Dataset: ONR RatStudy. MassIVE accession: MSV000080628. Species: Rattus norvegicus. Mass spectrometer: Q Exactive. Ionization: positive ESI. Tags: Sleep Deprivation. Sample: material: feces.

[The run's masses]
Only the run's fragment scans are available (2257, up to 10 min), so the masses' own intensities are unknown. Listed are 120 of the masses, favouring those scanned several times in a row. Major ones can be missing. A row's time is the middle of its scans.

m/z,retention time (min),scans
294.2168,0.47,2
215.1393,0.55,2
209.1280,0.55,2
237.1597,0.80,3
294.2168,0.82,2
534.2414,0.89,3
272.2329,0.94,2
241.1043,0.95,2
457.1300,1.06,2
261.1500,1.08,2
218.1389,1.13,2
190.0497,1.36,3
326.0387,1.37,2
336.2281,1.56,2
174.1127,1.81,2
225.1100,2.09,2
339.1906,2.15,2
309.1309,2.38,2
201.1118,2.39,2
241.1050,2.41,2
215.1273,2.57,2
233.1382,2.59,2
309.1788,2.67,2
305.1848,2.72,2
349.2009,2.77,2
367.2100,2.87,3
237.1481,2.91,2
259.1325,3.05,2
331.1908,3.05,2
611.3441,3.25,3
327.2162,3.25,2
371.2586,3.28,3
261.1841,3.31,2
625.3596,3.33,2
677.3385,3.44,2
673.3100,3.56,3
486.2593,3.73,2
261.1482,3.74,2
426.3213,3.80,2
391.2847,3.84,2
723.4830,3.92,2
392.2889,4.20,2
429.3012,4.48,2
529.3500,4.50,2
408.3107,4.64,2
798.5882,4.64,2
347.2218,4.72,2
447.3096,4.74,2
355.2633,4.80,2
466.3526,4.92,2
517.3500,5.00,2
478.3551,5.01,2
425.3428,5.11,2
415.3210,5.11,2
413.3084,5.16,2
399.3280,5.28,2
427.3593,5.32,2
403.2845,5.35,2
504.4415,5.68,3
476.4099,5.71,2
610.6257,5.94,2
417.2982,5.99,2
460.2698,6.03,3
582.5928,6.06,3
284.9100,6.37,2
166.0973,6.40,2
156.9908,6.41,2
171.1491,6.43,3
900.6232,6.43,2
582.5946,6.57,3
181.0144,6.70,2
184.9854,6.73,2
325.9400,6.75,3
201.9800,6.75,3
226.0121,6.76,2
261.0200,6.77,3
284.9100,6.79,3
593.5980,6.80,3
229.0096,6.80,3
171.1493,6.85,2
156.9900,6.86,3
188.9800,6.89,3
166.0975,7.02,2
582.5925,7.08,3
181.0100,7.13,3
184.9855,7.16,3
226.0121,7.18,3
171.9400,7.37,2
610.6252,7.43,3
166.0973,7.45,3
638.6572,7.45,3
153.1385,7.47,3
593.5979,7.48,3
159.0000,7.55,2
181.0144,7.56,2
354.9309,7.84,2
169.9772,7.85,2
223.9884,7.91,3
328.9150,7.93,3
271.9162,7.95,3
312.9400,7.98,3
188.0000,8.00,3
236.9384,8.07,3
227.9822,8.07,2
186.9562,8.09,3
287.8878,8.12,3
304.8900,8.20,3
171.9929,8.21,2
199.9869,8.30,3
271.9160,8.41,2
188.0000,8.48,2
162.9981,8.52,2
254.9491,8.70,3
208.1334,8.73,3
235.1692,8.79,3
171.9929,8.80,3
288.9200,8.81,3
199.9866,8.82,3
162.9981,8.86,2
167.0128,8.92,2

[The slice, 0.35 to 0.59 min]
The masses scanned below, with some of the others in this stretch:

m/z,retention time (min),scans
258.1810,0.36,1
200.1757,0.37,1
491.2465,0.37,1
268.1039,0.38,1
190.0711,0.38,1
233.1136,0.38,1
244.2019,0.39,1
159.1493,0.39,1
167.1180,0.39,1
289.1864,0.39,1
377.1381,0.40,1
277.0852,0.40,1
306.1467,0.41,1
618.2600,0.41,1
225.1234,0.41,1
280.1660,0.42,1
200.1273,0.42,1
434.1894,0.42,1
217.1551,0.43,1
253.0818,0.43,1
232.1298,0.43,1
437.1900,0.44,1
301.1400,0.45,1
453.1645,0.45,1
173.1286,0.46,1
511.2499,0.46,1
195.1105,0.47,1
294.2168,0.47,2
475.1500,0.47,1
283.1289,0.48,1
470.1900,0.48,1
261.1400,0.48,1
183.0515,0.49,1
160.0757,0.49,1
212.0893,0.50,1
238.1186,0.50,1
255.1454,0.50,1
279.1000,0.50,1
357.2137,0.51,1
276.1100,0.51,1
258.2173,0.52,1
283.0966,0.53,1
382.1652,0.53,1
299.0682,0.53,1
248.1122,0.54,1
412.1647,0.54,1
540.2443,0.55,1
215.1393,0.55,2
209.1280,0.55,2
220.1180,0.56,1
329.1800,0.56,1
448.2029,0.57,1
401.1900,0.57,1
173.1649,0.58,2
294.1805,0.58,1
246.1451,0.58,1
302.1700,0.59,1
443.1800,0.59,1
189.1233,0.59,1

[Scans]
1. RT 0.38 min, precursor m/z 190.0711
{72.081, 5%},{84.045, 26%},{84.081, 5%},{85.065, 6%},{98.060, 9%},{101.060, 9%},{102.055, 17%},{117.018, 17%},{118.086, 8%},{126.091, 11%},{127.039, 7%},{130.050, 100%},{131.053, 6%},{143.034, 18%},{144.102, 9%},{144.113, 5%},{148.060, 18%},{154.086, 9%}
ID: [M+H]+ of C7H11NO5, probably N-acetyl-dl-glutamic acid, CC(=O)NC(CCC(=O)O)C(=O)O. Confidence 0.80. Class: Carboxylic acids and derivatives.
Possible structures for C7H11NO5 [M+H]+ (probability): N-acetyl-dl-glutamic acid, CC(=O)NC(CCC(=O)O)C(=O)O (0.80); not listed (0.20)
Assigned peaks: 148.060 = C5H10NO4+; 143.034 = C6H7O4+; 130.050 = C5H8NO3+ (*CC(NC(C)=O)C(=O)O); 127.039 = C6H7O3+; 118.086 = C5H12NO2+; 117.018 = C4H5O4+; 102.055 = C4H8NO2+; 101.060 = C5H9O2+; 98.060 = C5H8NO+; 85.065 = C5H9O+; 84.081 = C5H10N+; 84.045 = C4H6NO+; 72.081 = C4H10N+

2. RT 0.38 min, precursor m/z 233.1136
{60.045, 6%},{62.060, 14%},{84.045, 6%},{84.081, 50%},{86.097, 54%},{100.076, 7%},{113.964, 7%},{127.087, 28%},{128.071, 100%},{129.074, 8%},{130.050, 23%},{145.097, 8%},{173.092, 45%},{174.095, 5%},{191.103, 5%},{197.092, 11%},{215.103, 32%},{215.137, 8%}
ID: Likely formula C9H16N2O5 ([M+H]+, ion C9H17N2O5+). Confidence 0.97. Class: Carboxylic acids and derivatives.
Possible structures for C9H16N2O5 [M+H]+ (probability): 2-acetamido-5-(2-hydroxyethylamino)-5-oxopentanoic acid, CC(=O)NC(CCC(=O)NCCO)C(=O)O (in silico) (0.19); not listed (0.81)
Assigned peaks: 215.103 = C9H15N2O4+; 197.092 = C9H13N2O3+; 191.103 = C7H15N2O4+; 173.092 = C7H13N2O3+; 145.097 = C6H13N2O2+; 130.050 = C5H8NO3+; 128.071 = C6H10NO2+; 127.087 = C6H11N2O+; 100.076 = C5H10NO+; 86.097 = C5H12N+; 84.081 = C5H10N+; 84.045 = C4H6NO+; 62.060 = C2H8NO+; 60.045 = C2H6NO+

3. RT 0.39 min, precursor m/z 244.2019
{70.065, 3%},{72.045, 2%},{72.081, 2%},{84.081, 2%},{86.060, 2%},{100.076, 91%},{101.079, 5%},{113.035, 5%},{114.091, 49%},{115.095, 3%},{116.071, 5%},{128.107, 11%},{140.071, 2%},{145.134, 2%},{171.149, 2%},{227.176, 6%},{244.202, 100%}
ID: The ion is C12H26N3O2+. Confidence 1.00. Class: Carboxylic acids and derivatives.
Assigned peaks: 244.202 = C12H26N3O2+ precursor; 227.176 = C12H23N2O2+; 128.107 = C7H14NO+; 116.071 = C5H10NO2+; 114.091 = C6H12NO+; 113.035 = C4H5N2O2+; 100.076 = C5H10NO+

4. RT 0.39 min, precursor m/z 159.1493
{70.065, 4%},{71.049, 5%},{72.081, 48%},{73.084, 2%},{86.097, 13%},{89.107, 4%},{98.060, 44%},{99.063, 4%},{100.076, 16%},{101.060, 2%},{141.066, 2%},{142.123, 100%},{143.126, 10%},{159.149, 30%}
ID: Likely formula C8H18N2O ([M+H]+, ion C8H19N2O+). Confidence 0.96. Class: Carboximidic acids and derivatives.
Possible structures for C8H18N2O [M+H]+ (probability): CCC=C(O)NCCCCN (in silico) (0.12); not listed (0.88)
Assigned peaks: 159.149 = C8H19N2O+ precursor; 142.123 = C8H16NO+; 100.076 = C5H10NO+; 86.097 = C5H12N+; 72.081 = C4H10N+; 71.049 = C4H7O+

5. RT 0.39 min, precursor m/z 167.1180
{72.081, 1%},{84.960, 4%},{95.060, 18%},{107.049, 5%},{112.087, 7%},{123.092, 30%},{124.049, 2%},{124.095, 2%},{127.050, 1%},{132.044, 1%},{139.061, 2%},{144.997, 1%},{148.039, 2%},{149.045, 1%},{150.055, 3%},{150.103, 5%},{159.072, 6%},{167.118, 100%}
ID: Likely formula C9H14N2O ([M+H]+, ion C9H15N2O+). Confidence 0.75.
Possible structures for C9H14N2O [M+H]+ (probability): 3-Isobutyl-2-methoxypyrazine, COc1nccnc1CC(C)C (0.15); not listed (0.85)
Assigned peaks: 167.118 = C9H15N2O+ precursor; 123.092 = C7H11N2+; 107.049 = C7H7O+; 95.060 = C5H7N2+; 72.081 = C4H10N+

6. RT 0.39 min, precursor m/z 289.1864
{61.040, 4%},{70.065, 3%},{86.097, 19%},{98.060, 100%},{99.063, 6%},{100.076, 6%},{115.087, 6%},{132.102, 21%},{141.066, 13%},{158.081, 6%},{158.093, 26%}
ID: Likely formula C12H24N4O4 ([M+H]+, ion C12H25N4O4+). Confidence 0.74.
Assigned peaks: 158.093 = C6H12N3O2+; 158.081 = C7H12NO3+; 141.066 = C6H9N2O2+; 132.102 = C6H14NO2+; 115.087 = C5H11N2O+; 100.076 = C5H10NO+; 98.060 = C5H8NO+; 86.097 = C5H12N+

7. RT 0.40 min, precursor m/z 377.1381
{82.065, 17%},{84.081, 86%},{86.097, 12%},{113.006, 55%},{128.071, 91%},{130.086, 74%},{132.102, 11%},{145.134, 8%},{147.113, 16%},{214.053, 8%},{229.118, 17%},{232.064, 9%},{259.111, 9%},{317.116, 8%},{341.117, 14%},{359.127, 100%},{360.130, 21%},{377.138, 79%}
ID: Losses from the precursor: H2O to 359.127, 2 H2O to 341.117. By mass alone: 86.097 C5H12N+, 84.081 C5H10N+, 82.065 C5H8N+. Commonly read as 84.081 (lysine or pipecolate immonium), though other structures fit. Candidate ion formulas, none certain: C15H25N2O7S+ 0.47.

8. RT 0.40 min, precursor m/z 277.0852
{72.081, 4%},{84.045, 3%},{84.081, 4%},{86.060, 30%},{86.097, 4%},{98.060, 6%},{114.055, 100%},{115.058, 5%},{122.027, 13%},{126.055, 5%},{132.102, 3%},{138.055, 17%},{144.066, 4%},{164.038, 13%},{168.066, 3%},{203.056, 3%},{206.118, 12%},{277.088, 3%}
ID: Likely formula C10H16N2O5S ([M+H]+, ion C10H17N2O5S+). Confidence 0.78. Class: Carboxylic acids and derivatives.
Assigned peaks: 277.088 = C10H17N2O5S+ precursor; 164.038 = C5H10NO3S+; 138.055 = C7H8NO2+; 126.055 = C6H8NO2+; 122.027 = C3H8NO2S+; 114.055 = C5H8NO2+; 98.060 = C5H8NO+; 86.060 = C4H8NO+

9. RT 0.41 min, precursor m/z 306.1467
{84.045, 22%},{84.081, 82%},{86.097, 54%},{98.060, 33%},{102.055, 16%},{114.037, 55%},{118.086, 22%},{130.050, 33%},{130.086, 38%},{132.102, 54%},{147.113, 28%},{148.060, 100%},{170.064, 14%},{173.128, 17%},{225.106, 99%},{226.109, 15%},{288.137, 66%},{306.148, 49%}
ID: Losses from the precursor: H2O to 288.137. Candidate ion formulas, none certain: C12H24N3O4S+ 0.55. The first would be C12H23N3O4S as [M+H]+. Assuming C12H24N3O4S+: peaks explained: 288.137 C12H22N3O3S+, 225.106 C11H17N2OS+, 173.128 C8H17N2O2+, 170.064 C8H12NOS+, 148.060 C5H10NO4+, 147.113 C6H15N2O2+, 132.102 C6H14NO2+, 130.086 C6H12NO2+, 130.050 C5H8NO3+, 118.086 C5H12NO2+, 114.037 C5H8NS+, 102.055 C4H8NO2+, 98.060 C5H8NO+, 86.097 C5H12N+, 84.081 C5H10N+, 84.045 C4H6NO+.

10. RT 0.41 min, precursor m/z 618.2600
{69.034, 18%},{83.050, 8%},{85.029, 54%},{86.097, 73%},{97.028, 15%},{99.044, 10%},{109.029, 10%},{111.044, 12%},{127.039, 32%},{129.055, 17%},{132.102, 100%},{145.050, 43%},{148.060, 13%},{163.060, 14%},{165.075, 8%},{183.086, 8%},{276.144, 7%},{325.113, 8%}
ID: The ion is C24H44NO17+. Confidence 0.97. Class: Organooxygen compounds.
Assigned peaks: 325.113 = C12H21O10+; 276.144 = C12H22NO6+; 183.086 = C6H15O6+; 165.075 = C6H13O5+; 163.060 = C6H11O5+; 148.060 = C5H10NO4+; 145.050 = C6H9O4+; 132.102 = C6H14NO2+; 129.055 = C6H9O3+; 127.039 = C6H7O3+; 111.044 = C6H7O2+; 109.029 = C6H5O2+; 99.044 = C5H7O2+; 97.028 = C5H5O2+; 86.097 = C5H12N+; 85.029 = C4H5O2+; 83.050 = C5H7O+; 69.034 = C4H5O+

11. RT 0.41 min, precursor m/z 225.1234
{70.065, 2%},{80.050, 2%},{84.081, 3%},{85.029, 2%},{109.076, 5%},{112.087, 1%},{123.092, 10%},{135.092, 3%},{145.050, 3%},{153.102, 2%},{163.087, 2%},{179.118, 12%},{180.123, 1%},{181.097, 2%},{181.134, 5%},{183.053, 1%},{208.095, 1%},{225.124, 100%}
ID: Likely formula C11H16N2O3 ([M+H]+, ion C11H17N2O3+). Confidence 0.82.
Assigned peaks: 225.124 = C11H17N2O3+ precursor; 208.095 = C11H14NO3+; 181.134 = C10H17N2O+; 181.097 = C9H13N2O2+; 179.118 = C10H15N2O+; 163.087 = C9H11N2O+; 153.102 = C8H13N2O+; 135.092 = C8H11N2+; 123.092 = C7H11N2+; 109.076 = C6H9N2+; 85.029 = C4H5O2+; 84.081 = C5H10N+; 80.050 = C5H6N+; 70.065 = C4H8N+

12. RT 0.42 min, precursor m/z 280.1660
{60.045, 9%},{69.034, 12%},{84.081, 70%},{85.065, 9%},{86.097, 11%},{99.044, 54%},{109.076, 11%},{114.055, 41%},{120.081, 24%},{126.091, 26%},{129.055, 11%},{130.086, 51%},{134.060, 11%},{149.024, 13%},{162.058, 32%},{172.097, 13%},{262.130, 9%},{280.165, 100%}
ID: By mass alone: 120.081 C8H10N+, 114.055 C5H8NO2+, 109.076 C6H9N2+, 86.097 C5H12N+, 84.081 C5H10N+, 69.034 C4H5O+, 60.045 C2H6NO+. Commonly read as 120.081 (phenylalanine immonium), 86.097 (leucine or isoleucine immonium), 84.081 (lysine or pipecolate immonium), though other structures fit. Candidate ion formulas, none certain: C14H22N3O3+ 0.35.

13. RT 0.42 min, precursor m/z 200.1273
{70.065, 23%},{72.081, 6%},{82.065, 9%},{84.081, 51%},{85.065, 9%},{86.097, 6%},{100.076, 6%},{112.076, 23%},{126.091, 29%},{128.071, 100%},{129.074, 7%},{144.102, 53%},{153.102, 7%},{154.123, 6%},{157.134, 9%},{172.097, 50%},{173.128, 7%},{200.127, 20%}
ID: Likely formula C10H17NO3 ([M+H]+, ion C10H18NO3+). Confidence 0.76.
Assigned peaks: 200.127 = C10H18NO3+ precursor; 172.097 = C8H14NO3+; 154.123 = C9H16NO+; 144.102 = C7H14NO2+; 128.071 = C6H10NO2+; 126.091 = C7H12NO+; 112.076 = C6H10NO+; 100.076 = C5H10NO+; 86.097 = C5H12N+; 85.065 = C5H9O+; 84.081 = C5H10N+; 82.065 = C5H8N+; 72.081 = C4H10N+; 70.065 = C4H8N+

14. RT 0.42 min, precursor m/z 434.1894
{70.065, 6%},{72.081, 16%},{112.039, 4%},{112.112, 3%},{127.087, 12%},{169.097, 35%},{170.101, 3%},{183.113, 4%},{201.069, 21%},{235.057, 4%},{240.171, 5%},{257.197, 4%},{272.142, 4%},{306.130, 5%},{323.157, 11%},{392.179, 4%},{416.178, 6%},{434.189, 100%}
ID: Likely formula C17H31N5O4S2 ([M+H]+, ion C17H32N5O4S2+). Confidence 0.87.
Assigned peaks: 434.189 = C17H32N5O4S2+ precursor; 416.178 = C17H30N5O3S2+; 392.179 = C15H30N5O3S2+; 323.157 = C12H27N4O2S2+; 306.130 = C12H24N3O2S2+; 272.142 = C12H22N3O2S+; 257.197 = C12H25N4O2+; 240.171 = C12H22N3O2+; 183.113 = C9H15N2O2+; 169.097 = C8H13N2O2+; 127.087 = C6H11N2O+; 112.112 = C7H14N+; 112.039 = C5H6NO2+; 72.081 = C4H10N+; 70.065 = C4H8N+

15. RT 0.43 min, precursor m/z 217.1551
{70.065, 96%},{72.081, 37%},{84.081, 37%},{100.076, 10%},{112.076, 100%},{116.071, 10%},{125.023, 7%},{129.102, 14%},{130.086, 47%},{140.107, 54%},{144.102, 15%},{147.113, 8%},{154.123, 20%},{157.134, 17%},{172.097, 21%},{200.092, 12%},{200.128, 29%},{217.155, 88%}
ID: [M+H]+ of C10H20N2O3; a weak lead is Ornithine-C5:0, CCCCC(=O)NC(CCCN)C(=O)O or something close to it. Confidence 0.57. Class: Carboxylic acids and derivatives.
Possible structures for C10H20N2O3 [M+H]+ (probability): Lys-C4:0, CCCC(=O)NC(CCCCN)C(=O)O (0.06); Ornithine-C5:0, CCCCC(=O)NC(CCCN)C(=O)O (0.06); not listed (0.88)
Assigned peaks: 217.155 = C10H21N2O3+ precursor; 200.128 = C10H18NO3+; 172.097 = C8H14NO3+; 157.134 = C8H17N2O+; 154.123 = C9H16NO+; 147.113 = C6H15N2O2+; 144.102 = C7H14NO2+; 140.107 = C8H14NO+; 130.086 = C6H12NO2+; 129.102 = C6H13N2O+; 116.071 = C5H10NO2+; 112.076 = C6H10NO+; 100.076 = C5H10NO+; 84.081 = C5H10N+; 72.081 = C4H10N+; 70.065 = C4H8N+

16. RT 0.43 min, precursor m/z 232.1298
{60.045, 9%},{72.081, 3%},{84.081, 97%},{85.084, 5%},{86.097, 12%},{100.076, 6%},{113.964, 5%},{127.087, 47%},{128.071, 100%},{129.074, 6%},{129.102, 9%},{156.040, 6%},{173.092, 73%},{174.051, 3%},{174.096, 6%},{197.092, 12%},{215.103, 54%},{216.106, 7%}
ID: [M+H]+ of C9H17N3O4; best candidate, uncertain: N-acetylhomocitrulline, CC(=O)NC(CCCCNC(N)=O)C(=O)O. Confidence 0.57.
Possible structures for C9H17N3O4 [M+H]+ (probability): N-acetylhomocitrulline, CC(=O)NC(CCCCNC(N)=O)C(=O)O (0.57); 6-acetamido-2-(carbamoylamino)hexanoic acid, CC(=O)NCCCCC(NC(N)=O)C(=O)O (0.04); not listed (0.39)
Assigned peaks: 215.103 = C9H15N2O4+; 197.092 = C9H13N2O3+; 173.092 = C7H13N2O3+; 129.102 = C6H13N2O+; 128.071 = C6H10NO2+; 127.087 = C6H11N2O+; 100.076 = C5H10NO+; 86.097 = C5H12N+; 84.081 = C5H10N+; 60.045 = C2H6NO+

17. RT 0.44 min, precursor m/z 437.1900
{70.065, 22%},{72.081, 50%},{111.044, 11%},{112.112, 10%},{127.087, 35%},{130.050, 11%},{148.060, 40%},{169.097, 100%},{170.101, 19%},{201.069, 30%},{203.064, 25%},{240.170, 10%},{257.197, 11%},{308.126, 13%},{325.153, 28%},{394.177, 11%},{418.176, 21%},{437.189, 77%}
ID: By mass alone: 130.050 C5H8NO3+, 112.112 C7H14N+, 72.081 C4H10N+, 70.065 C4H8N+. Commonly read as 70.065 (proline immonium), though other structures fit.

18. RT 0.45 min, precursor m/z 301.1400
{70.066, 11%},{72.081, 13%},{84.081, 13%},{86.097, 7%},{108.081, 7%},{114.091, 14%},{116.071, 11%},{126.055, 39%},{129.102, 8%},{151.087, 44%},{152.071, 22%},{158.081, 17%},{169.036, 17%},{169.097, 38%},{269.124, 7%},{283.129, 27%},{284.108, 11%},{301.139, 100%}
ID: Tentative composition C13H21N2O6+. Confidence 0.53.
Assigned peaks: 301.139 = C13H21N2O6+ precursor; 283.129 = C13H19N2O5+; 169.097 = C8H13N2O2+; 158.081 = C7H12NO3+; 152.071 = C8H10NO2+; 151.087 = C8H11N2O+; 129.102 = C6H13N2O+; 126.055 = C6H8NO2+; 116.071 = C5H10NO2+; 114.091 = C6H12NO+; 108.081 = C7H10N+; 86.097 = C5H12N+; 84.081 = C5H10N+; 72.081 = C4H10N+; 70.066 = C4H8N+

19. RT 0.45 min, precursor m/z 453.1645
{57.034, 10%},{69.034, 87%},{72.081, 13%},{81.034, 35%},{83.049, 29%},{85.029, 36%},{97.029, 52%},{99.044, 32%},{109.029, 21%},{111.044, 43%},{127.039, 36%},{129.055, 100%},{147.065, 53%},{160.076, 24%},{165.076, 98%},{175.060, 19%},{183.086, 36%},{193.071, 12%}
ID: By mass alone: 85.029 C4H5O2+, 72.081 C4H10N+, 69.034 C4H5O+, 57.034 C3H5O+.

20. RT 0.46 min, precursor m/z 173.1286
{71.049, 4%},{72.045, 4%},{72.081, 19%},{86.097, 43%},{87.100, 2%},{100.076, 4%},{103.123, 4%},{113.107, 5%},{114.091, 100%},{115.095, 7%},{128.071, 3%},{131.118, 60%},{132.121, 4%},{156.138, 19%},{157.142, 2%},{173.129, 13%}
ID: Neutral formula C8H16N2O2 ([M+H]+); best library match N-(4-acetamidobutyl)acetamide, SMILES CC(=O)NCCCCNC(C)=O.
Assigned peaks: 173.129 = C8H17N2O2+ precursor; 131.118 = C6H15N2O+; 128.071 = C6H10NO2+; 114.091 = C6H12NO+ (*CCCCNC(C)=O); 113.107 = C6H13N2+; 103.123 = C5H15N2+; 100.076 = C5H10NO+ (*CCCNC(C)=O); 86.097 = C5H12N+; 72.081 = C4H10N+; 72.045 = C3H6NO+; 71.049 = C4H7O+

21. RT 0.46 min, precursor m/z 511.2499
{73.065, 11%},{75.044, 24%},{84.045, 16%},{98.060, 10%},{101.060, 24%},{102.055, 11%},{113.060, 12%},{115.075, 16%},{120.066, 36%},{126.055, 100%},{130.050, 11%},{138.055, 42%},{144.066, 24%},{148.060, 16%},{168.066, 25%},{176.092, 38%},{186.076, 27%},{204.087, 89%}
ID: By mass alone: 144.066 C6H10NO3+, 130.050 C5H8NO3+, 120.066 C4H10NO3+, 102.055 C4H8NO2+, 84.045 C4H6NO+, 75.044 C3H7O2+. Commonly read as 84.045 (glutamate or glutamine fragment), though other structures fit.

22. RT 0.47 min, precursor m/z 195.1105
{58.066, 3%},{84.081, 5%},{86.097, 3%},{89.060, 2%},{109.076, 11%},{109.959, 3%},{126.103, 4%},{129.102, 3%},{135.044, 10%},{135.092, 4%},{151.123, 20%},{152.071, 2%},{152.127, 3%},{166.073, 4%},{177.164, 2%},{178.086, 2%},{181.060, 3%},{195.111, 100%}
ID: Appears at about the same time as scan 20, and together they fit one molecule, C8H16N2O2, as [M+H]+ there and [M+Na]+ here. The ion is then C8H16N2NaO2+.

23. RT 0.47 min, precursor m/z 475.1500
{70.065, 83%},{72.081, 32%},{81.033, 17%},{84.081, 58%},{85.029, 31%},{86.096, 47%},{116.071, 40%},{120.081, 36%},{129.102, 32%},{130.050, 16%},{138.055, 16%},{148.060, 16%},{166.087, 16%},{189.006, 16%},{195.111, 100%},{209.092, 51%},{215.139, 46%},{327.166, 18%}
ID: By mass alone: 130.050 C5H8NO3+, 120.081 C8H10N+, 116.071 C5H10NO2+, 86.096 C5H12N+, 85.029 C4H5O2+, 84.081 C5H10N+, 72.081 C4H10N+, 70.065 C4H8N+. Commonly read as 120.081 (phenylalanine immonium), 86.096 (leucine or isoleucine immonium), 84.081 (lysine or pipecolate immonium), though other structures fit.

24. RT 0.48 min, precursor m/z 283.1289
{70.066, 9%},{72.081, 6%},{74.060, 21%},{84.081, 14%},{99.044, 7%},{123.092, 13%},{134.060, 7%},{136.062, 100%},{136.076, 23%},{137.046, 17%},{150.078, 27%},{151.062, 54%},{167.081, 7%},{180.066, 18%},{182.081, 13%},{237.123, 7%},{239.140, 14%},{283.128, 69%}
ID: Likely formula C13H18N2O5 ([M+H]+, ion C13H19N2O5+). Confidence 0.79.
Possible structures for C13H18N2O5 [M+H]+ (probability): Thr-Tyr, CC(O)C(N)C(=O)NC(Cc1ccc(O)cc1)C(=O)O (0.10); tyrosylthreonine, CC(O)C(NC(=O)C(N)Cc1ccc(O)cc1)C(=O)O (0.04); not listed (0.86)
Assigned peaks: 283.128 = C13H19N2O5+ precursor; 239.140 = C12H19N2O3+; 237.123 = C12H17N2O3+; 182.081 = C9H12NO3+; 180.066 = C9H10NO3+; 167.081 = C8H11N2O2+; 150.078 = C8H10N2O+•; 137.046 = C7H7NO2+•; 136.076 = C8H10NO+; 134.060 = C8H8NO+; 123.092 = C7H11N2+; 99.044 = C5H7O2+; 84.081 = C5H10N+; 74.060 = C3H8NO+; 72.081 = C4H10N+; 70.066 = C4H8N+

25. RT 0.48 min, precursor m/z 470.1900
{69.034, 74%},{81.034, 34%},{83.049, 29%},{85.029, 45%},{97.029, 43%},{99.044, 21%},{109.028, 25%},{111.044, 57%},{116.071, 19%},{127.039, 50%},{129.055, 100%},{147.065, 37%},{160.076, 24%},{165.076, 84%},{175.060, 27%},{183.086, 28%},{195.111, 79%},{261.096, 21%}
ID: Tentative composition C18H32NO13+. Another ion of the same compound would help confirm this. Confidence 0.51.
Assigned peaks: 261.096 = C11H17O7+; 183.086 = C6H15O6+; 175.060 = C7H11O5+; 165.076 = C6H13O5+; 160.076 = C10H10NO+; 147.065 = C6H11O4+; 129.055 = C6H9O3+; 127.039 = C6H7O3+; 116.071 = C5H10NO2+; 111.044 = C6H7O2+; 109.028 = C6H5O2+; 99.044 = C5H7O2+; 97.029 = C5H5O2+; 85.029 = C4H5O2+; 83.049 = C5H7O+; 81.034 = C5H5O+; 69.034 = C4H5O+

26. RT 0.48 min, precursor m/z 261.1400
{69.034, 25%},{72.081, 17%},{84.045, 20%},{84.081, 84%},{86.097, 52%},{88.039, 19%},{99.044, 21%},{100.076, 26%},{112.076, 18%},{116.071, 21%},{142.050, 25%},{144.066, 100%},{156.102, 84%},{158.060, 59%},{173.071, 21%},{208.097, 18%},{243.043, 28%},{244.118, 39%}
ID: By mass alone: 116.071 C5H10NO2+, 88.039 C3H6NO2+, 86.097 C5H12N+, 84.081 C5H10N+, 84.045 C4H6NO+, 72.081 C4H10N+. Commonly read as 86.097 (leucine or isoleucine immonium), 84.081 (lysine or pipecolate immonium), 84.045 (glutamate or glutamine fragment), though other structures fit.

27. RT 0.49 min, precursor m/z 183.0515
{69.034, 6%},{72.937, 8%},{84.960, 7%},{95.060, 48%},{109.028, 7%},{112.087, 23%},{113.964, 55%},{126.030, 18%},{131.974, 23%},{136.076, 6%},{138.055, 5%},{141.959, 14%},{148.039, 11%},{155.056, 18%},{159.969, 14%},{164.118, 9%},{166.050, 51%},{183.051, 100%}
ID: Tentative composition C6H7N4O3+.

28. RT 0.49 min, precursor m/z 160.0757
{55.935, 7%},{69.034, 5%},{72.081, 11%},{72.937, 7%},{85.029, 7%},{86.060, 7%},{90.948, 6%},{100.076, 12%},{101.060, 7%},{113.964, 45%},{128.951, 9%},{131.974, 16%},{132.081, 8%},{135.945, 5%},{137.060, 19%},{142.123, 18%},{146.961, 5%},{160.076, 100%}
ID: Tentative composition C10H10NO+.

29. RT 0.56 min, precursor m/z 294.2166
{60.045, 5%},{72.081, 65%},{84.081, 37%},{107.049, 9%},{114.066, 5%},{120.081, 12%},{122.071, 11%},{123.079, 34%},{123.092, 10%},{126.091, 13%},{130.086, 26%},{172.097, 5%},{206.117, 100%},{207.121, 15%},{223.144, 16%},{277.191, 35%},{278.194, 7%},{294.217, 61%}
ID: The ion is C16H28N3O2+. Confidence 0.99.
Assigned peaks: 294.217 = C16H28N3O2+ precursor; 277.191 = C16H25N2O2+; 223.144 = C12H19N2O2+; 206.117 = C12H16NO2+; 130.086 = C6H12NO2+; 126.091 = C7H12NO+; 123.092 = C7H11N2+; 123.079 = C6H9N3+•; 122.071 = C6H8N3+; 120.081 = C8H10N+; 114.066 = C4H8N3O+; 107.049 = C7H7O+; 84.081 = C5H10N+; 72.081 = C4H10N+; 60.045 = C2H6NO+

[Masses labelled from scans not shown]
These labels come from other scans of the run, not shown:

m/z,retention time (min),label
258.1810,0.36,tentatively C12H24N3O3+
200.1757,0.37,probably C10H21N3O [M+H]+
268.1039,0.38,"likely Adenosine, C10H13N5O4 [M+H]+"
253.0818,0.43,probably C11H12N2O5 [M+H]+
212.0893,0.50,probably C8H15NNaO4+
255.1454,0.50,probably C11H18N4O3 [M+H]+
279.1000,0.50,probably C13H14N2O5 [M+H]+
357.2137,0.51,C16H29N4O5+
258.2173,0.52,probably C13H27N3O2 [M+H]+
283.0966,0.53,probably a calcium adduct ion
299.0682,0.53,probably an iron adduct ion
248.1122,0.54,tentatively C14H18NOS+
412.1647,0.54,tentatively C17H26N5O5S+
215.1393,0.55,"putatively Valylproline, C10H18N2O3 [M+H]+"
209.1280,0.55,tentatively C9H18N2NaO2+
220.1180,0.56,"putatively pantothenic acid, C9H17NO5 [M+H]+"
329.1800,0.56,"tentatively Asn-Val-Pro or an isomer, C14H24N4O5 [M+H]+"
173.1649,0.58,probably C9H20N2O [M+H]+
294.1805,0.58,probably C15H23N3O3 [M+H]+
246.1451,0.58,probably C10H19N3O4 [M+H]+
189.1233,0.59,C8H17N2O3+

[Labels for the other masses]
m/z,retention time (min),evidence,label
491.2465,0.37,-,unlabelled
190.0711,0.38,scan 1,"likely N-acetyl-dl-glutamic acid, C7H11NO5 [M+H]+"
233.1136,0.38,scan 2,probably C9H16N2O5 [M+H]+
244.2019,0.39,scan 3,C12H26N3O2+
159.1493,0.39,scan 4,probably C8H18N2O [M+H]+
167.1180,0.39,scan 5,probably C9H14N2O [M+H]+
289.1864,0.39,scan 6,probably C12H24N4O4 [M+H]+
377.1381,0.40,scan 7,unlabelled
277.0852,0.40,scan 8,probably C10H16N2O5S [M+H]+
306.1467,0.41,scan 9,unlabelled
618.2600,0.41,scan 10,C24H44NO17+
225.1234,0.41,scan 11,probably C11H16N2O3 [M+H]+
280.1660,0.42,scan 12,unlabelled
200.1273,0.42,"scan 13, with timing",probably [M+H-NH3]+ of the molecule that gives 217.1551 (tentatively Ornithine-C5:0 or an isomer)
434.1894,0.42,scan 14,probably C17H31N5O4S2 [M+H]+
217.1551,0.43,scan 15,"tentatively Ornithine-C5:0 or an isomer, C10H20N2O3 [M+H]+"
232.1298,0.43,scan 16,"tentatively N-acetylhomocitrulline, C9H17N3O4 [M+H]+"
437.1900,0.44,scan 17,unlabelled
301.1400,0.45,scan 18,tentatively C13H21N2O6+
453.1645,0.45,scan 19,unlabelled
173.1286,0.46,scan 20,"putatively N-(4-acetamidobutyl)acetamide, C8H16N2O2 [M+H]+"
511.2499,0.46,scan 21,unlabelled
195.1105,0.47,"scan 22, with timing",probably [M+Na]+ of the molecule that gives 173.1286 (putatively N-(4-acetamidobutyl)acetamide)
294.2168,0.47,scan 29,C16H28N3O2+
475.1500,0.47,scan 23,unlabelled
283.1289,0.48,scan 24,probably C13H18N2O5 [M+H]+
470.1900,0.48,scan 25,tentatively C18H32NO13+
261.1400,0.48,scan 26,unlabelled
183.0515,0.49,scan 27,tentatively C6H7N4O3+
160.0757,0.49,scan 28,tentatively C10H10NO+
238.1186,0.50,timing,probably [M+H-NH3]+ of the molecule that gives 255.1454 (C11H18N4O3)
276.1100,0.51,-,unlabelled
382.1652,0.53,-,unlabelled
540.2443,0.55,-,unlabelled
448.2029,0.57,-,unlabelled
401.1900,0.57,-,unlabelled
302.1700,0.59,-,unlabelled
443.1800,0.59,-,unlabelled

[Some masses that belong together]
- At 0.43 min, 2 masses probably come from one molecule, tentatively Ornithine-C5:0 or an isomer (C10H20N2O3): 217.1551 [M+H]+ and 200.1273 [M+H-NH3]+.
- At 0.46 min, 2 masses probably come from one molecule, putatively N-(4-acetamidobutyl)acetamide (C8H16N2O2): 173.1286 [M+H]+ and 195.1105 [M+Na]+.
- At 0.50 min, 2 masses probably come from one molecule, C11H18N4O3: 255.1454 [M+H]+ and 238.1186 [M+H-NH3]+.